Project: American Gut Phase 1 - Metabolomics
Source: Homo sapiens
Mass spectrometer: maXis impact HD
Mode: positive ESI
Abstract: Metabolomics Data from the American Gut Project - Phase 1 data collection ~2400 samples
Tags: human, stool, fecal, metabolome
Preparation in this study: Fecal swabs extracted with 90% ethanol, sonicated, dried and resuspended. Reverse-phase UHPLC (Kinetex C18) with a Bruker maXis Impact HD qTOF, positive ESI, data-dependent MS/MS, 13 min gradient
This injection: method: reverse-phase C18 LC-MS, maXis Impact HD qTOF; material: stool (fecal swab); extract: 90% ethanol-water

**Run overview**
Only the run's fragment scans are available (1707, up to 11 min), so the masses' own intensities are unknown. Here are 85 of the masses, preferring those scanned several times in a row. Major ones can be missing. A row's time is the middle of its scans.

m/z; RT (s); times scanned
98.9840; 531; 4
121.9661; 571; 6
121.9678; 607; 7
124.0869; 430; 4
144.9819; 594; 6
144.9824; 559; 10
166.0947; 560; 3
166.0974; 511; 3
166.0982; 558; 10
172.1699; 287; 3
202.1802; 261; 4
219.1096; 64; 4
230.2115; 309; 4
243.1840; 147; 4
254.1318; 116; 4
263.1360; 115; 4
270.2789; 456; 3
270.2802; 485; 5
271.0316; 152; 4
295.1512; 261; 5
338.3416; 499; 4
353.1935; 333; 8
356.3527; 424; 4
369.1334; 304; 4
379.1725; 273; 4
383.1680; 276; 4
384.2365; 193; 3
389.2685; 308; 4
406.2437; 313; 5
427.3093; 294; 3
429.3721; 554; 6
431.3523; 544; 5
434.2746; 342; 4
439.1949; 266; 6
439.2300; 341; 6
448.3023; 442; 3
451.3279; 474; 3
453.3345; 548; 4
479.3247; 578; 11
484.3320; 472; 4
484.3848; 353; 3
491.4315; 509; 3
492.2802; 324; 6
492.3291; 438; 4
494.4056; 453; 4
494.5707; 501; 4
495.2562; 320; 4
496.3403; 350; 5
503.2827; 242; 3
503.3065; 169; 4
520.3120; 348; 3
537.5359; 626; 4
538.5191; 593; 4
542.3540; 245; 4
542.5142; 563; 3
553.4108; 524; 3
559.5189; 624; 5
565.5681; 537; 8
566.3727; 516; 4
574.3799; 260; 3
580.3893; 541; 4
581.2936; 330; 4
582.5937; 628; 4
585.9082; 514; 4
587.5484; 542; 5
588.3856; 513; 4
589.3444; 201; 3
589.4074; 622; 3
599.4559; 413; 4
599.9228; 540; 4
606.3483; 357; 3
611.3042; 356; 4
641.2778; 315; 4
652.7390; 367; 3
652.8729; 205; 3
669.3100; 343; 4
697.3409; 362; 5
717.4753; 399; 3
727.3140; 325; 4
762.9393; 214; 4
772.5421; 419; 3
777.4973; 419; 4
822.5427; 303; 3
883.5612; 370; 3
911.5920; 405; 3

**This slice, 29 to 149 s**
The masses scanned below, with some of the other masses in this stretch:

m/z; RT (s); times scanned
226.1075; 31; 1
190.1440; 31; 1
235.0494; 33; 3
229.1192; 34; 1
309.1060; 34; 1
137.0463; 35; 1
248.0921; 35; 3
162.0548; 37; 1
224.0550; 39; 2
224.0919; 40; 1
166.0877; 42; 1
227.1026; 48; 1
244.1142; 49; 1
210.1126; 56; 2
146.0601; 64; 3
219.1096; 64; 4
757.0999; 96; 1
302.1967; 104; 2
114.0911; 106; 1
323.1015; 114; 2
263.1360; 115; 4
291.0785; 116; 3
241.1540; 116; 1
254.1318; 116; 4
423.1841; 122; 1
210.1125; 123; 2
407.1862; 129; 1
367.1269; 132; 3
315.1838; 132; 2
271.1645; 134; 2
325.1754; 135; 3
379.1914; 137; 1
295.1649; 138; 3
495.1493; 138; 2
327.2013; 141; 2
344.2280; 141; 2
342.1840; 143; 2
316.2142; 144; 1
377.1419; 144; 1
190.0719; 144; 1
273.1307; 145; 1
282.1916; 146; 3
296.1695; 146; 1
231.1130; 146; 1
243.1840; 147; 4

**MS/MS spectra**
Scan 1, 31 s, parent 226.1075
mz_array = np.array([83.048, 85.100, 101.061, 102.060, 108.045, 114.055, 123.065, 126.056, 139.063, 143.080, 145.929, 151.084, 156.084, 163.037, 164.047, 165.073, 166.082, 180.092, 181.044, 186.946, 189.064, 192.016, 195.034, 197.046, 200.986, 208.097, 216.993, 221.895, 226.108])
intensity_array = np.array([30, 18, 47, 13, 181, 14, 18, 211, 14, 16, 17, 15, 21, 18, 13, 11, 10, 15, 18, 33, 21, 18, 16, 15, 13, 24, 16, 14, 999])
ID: Ion C11H16NO4+, likely [M+H]+ of C11H15NO4; structure open. (p = 0.84).
Peaks: 83.048: C5H7O+; 85.100: C6H13+; 108.045: C6H6NO+; 114.055: C5H8NO2+; 123.065: C4H11O4+; 126.056: C6H8NO2+; 208.097: C11H14NO3+ (loss of H2O); 226.108: precursor

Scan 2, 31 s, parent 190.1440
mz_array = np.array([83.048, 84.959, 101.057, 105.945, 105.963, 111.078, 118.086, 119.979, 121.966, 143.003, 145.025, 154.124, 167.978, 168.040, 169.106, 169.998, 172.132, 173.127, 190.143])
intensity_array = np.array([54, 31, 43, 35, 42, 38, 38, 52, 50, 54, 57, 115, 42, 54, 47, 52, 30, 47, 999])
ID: Tentative composition C9H20NO3+. A better scan would help confirm this.

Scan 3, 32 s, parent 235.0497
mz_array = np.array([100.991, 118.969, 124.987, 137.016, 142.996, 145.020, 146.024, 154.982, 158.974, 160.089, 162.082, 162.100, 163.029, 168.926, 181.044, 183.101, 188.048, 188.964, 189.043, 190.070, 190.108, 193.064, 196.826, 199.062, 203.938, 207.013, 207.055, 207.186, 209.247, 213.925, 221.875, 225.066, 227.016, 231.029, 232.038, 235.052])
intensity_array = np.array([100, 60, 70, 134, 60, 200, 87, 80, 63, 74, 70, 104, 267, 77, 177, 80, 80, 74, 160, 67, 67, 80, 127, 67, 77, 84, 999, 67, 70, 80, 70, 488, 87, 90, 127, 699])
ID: Precursor loses CO to 207.055. No confident formula. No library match.

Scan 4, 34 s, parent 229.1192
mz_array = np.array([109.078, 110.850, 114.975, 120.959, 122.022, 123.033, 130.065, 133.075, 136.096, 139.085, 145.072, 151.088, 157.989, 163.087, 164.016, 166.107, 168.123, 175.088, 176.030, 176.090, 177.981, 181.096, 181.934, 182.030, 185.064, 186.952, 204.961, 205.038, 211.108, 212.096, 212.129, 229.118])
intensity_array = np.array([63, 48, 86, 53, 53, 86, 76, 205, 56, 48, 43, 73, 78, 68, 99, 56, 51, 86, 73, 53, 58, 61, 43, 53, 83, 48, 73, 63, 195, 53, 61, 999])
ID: Tentative composition C10H17N2O4+. A better scan would help confirm this.

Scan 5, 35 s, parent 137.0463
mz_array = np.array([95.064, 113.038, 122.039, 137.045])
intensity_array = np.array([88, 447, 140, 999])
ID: Tentative composition C5H5N4O+. A better scan would help confirm this.

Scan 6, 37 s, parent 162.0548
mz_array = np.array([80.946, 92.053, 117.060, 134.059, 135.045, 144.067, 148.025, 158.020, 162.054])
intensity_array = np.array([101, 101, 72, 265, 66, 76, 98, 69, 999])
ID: Ion C9H8NO2+, likely [M+H]+ of C9H7NO2; structure open.

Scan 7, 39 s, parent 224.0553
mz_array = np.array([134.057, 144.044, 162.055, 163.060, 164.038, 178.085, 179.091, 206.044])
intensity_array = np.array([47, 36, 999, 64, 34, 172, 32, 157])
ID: Ion C10H10NO5+, likely [M+H]+ of C10H9NO5; structure open. (p = 0.90).
Possible structures for C10H9NO5 [M+H]+ (probability): 2,3-dihydro-3,5-dihydroxy-2-oxo-3-indoleacetic acid, O=C(O)CC1(O)C(=O)Nc2ccc(O)cc21: 40%; CC1(OC(=O)O)CC2=CC(=O)C(=O)C=C2N1: 5%; 4,6-dihydroxy-2-oxo-1,3-dihydroquinoline-4-carboxylic acid, O=C1CC(O)(C(=O)O)c2cc(O)ccc2N1: 4%; not listed: 51%
Peaks: 162.055: C9H8NO2+ (loss of CH2O3); 206.044: C10H8NO4+ (loss of H2O)

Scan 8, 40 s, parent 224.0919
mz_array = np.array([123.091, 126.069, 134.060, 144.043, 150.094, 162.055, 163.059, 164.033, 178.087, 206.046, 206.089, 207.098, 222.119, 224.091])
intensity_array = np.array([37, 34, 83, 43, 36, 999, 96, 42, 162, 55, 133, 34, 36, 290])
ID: Tentative composition C11H14NO4+. The call may need more than this one scan. (p = 0.66).
Possible structures for C11H13NO4 [M+H]+ (probability): 2-(carboxymethylamino)-3-phenylpropanoic acid, O=C(O)CNC(Cc1ccccc1)C(=O)O: 11%; not listed: 89%
Peaks: 134.060: C8H8NO+ (loss of C3H6O3); 144.043: C9H6NO+; 162.055: C9H8NO2+ (loss of C2H6O2); 178.087: C10H12NO2+ (loss of CH2O2); 224.091: precursor

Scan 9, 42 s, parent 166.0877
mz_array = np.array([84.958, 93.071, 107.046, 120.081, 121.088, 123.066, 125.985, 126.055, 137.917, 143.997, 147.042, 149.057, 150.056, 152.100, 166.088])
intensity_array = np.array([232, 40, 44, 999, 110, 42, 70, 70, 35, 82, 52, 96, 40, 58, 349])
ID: The ion is C9H12NO2+. (p = 0.90).
Possible structures (probability): Cinnamic acid, O=C(O)C=Cc1ccccc1 as [M+NH4]+: 23%; Phenylalanine, NC(Cc1ccccc1)C(=O)O as [M+H]+: 4%; not listed: 73%
Peaks: 93.071: C7H9+ (loss of C2H3NO2); 120.081: C8H10N+ (loss of CH2O2); 121.088: C8H11N+•; 126.055: C6H8NO2+ (loss of C3H4); 150.056: C8H8NO2+ (loss of CH4)

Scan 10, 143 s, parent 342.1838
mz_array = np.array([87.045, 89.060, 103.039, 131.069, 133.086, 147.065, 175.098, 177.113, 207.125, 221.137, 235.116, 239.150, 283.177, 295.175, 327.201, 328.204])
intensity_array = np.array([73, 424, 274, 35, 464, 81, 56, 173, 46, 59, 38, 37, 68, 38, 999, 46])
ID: Probably not a sample metabolite as such: magnesium adduct ion, MgC18H28N3S+. (p = 0.64)

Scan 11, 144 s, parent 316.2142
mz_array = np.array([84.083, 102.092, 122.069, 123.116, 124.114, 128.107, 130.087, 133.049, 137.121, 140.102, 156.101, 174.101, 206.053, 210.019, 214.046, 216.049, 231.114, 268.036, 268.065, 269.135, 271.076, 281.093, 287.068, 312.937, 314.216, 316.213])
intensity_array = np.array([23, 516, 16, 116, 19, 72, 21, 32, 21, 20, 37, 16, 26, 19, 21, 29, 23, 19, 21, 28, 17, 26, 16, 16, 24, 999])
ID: By mass alone: 128.107 C7H14NO+, 123.116 C9H15+, 102.092 C5H12NO+. No confident formula. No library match.

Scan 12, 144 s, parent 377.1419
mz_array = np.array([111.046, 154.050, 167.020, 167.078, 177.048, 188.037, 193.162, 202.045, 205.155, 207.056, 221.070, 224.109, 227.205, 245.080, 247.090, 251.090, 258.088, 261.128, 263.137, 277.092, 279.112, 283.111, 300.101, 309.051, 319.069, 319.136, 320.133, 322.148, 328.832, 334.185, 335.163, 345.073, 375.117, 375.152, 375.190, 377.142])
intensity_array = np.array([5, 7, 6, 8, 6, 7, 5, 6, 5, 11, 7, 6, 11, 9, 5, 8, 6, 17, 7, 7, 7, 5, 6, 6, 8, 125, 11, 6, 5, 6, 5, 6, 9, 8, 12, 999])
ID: Tentative composition C14H26NaO10+. A better scan would help confirm this. (p = 0.90).
Peaks: 277.092: C11H17O8+; 319.136: C12H24NaO8+ (loss of C2H2O2); 377.142: precursor

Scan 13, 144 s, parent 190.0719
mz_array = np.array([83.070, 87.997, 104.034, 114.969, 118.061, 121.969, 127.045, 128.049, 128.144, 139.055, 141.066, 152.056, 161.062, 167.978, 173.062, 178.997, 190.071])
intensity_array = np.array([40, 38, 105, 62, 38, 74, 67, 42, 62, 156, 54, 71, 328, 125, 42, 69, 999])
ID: By mass alone: 128.049 C9H6N+, 104.034 C3H6NO3+. No confident formula. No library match.

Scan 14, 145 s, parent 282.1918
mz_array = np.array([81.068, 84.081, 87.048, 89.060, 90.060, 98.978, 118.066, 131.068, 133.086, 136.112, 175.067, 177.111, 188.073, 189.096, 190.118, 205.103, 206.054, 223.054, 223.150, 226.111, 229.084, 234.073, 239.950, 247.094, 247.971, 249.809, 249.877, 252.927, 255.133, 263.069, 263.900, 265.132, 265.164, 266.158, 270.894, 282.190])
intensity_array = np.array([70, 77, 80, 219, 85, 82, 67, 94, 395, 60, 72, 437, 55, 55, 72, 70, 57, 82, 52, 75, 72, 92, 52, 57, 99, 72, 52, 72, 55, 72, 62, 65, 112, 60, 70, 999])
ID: Tentative composition C12H28NO6+.

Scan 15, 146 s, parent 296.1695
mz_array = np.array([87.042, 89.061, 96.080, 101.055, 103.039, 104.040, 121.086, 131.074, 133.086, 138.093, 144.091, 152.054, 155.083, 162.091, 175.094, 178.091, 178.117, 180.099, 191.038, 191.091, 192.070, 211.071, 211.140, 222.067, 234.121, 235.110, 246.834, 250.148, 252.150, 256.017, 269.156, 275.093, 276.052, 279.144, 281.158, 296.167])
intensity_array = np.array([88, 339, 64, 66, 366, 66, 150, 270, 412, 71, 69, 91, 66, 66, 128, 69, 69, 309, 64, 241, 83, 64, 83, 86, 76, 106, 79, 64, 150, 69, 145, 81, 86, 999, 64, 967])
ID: Precursor loses NH3 to 279.144. Tentative formulas, best first: C12H26NO7+, score 0.60. Under C12H26NO7+: peaks explained: 279.144 C12H23O7+, 191.091 C8H15O5+, 162.091 C10H12NO+, 121.086 C5H13O3+, 103.039 C4H7O3+. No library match.

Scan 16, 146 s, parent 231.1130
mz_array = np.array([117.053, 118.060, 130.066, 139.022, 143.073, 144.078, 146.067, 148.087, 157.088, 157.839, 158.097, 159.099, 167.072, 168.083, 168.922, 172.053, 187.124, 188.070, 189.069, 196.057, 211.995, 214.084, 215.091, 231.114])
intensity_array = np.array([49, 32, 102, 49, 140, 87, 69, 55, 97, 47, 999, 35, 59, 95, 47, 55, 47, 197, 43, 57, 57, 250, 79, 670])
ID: Likely Tetrahydroharman-3-carboxylic acid, CC1NC(C(=O)O)Cc2c1[nH]c1ccccc21 (C13H14N2O2, [M+H]+). A better scan would help confirm this. (p = 0.80).
Possible structures for C13H14N2O2 [M+H]+ (probability): Tetrahydroharman-3-carboxylic acid, CC1NC(C(=O)O)Cc2c1[nH]c1ccccc21: 80%; not listed: 20%
Peaks: 143.073: C10H9N+•; 158.097: C11H12N+ (loss of C2H3NO2); 188.070: C11H10NO2+ (loss of C2H5N); 231.114: precursor

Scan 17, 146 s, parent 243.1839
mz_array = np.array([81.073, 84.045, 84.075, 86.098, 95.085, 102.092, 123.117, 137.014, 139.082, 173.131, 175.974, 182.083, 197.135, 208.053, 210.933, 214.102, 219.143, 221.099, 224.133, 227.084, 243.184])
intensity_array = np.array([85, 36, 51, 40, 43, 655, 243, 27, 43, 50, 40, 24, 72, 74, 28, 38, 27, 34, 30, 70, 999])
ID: By mass alone: 123.117 C9H15+, 102.092 C5H12NO+, 95.085 C7H11+, 84.045 C4H6NO+. No confident formula. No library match.

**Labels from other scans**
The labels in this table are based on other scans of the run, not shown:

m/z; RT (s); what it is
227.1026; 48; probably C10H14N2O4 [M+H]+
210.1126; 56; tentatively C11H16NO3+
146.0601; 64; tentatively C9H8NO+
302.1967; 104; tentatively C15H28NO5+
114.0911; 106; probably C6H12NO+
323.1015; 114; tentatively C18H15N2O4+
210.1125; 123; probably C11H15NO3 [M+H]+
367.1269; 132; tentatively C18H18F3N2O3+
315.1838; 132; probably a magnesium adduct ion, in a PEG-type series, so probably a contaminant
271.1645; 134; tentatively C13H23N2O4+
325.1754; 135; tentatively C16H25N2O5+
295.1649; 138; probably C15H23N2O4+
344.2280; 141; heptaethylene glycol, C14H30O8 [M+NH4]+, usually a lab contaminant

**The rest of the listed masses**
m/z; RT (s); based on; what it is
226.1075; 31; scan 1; probably C11H15NO4 [M+H]+
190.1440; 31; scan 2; tentatively C9H20NO3+
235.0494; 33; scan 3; unknown
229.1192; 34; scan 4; tentatively C10H17N2O4+
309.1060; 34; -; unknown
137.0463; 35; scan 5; tentatively C5H5N4O+
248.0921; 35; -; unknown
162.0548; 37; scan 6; probably C9H7NO2 [M+H]+
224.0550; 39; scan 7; probably C10H9NO5 [M+H]+
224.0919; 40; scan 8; tentatively C11H14NO4+
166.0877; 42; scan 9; C9H12NO2+
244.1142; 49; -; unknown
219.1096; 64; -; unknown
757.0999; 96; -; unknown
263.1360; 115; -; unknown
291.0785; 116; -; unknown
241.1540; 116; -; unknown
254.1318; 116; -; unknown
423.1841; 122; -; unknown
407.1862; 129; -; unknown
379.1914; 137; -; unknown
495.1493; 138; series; likely an ethoxylated polymer, in a series 44.026 Da apart in neutral mass
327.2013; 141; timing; probably [M+H]+ of the molecule that gives 344.2280 (heptaethylene glycol), usually a lab contaminant
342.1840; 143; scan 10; probably a magnesium adduct ion
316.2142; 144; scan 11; unknown
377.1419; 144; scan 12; tentatively C14H26NaO10+
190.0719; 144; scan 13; unknown
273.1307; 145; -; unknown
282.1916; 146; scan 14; tentatively C12H28NO6+
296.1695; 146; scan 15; unknown
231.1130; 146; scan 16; likely Tetrahydroharman-3-carboxylic acid, C13H14N2O2 [M+H]+
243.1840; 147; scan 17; unknown

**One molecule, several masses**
- At 141 s, 2 masses probably come from one molecule, heptaethylene glycol (C14H30O8), usually a lab contaminant: 344.2280 [M+NH4]+ and 327.2013 [M+H]+.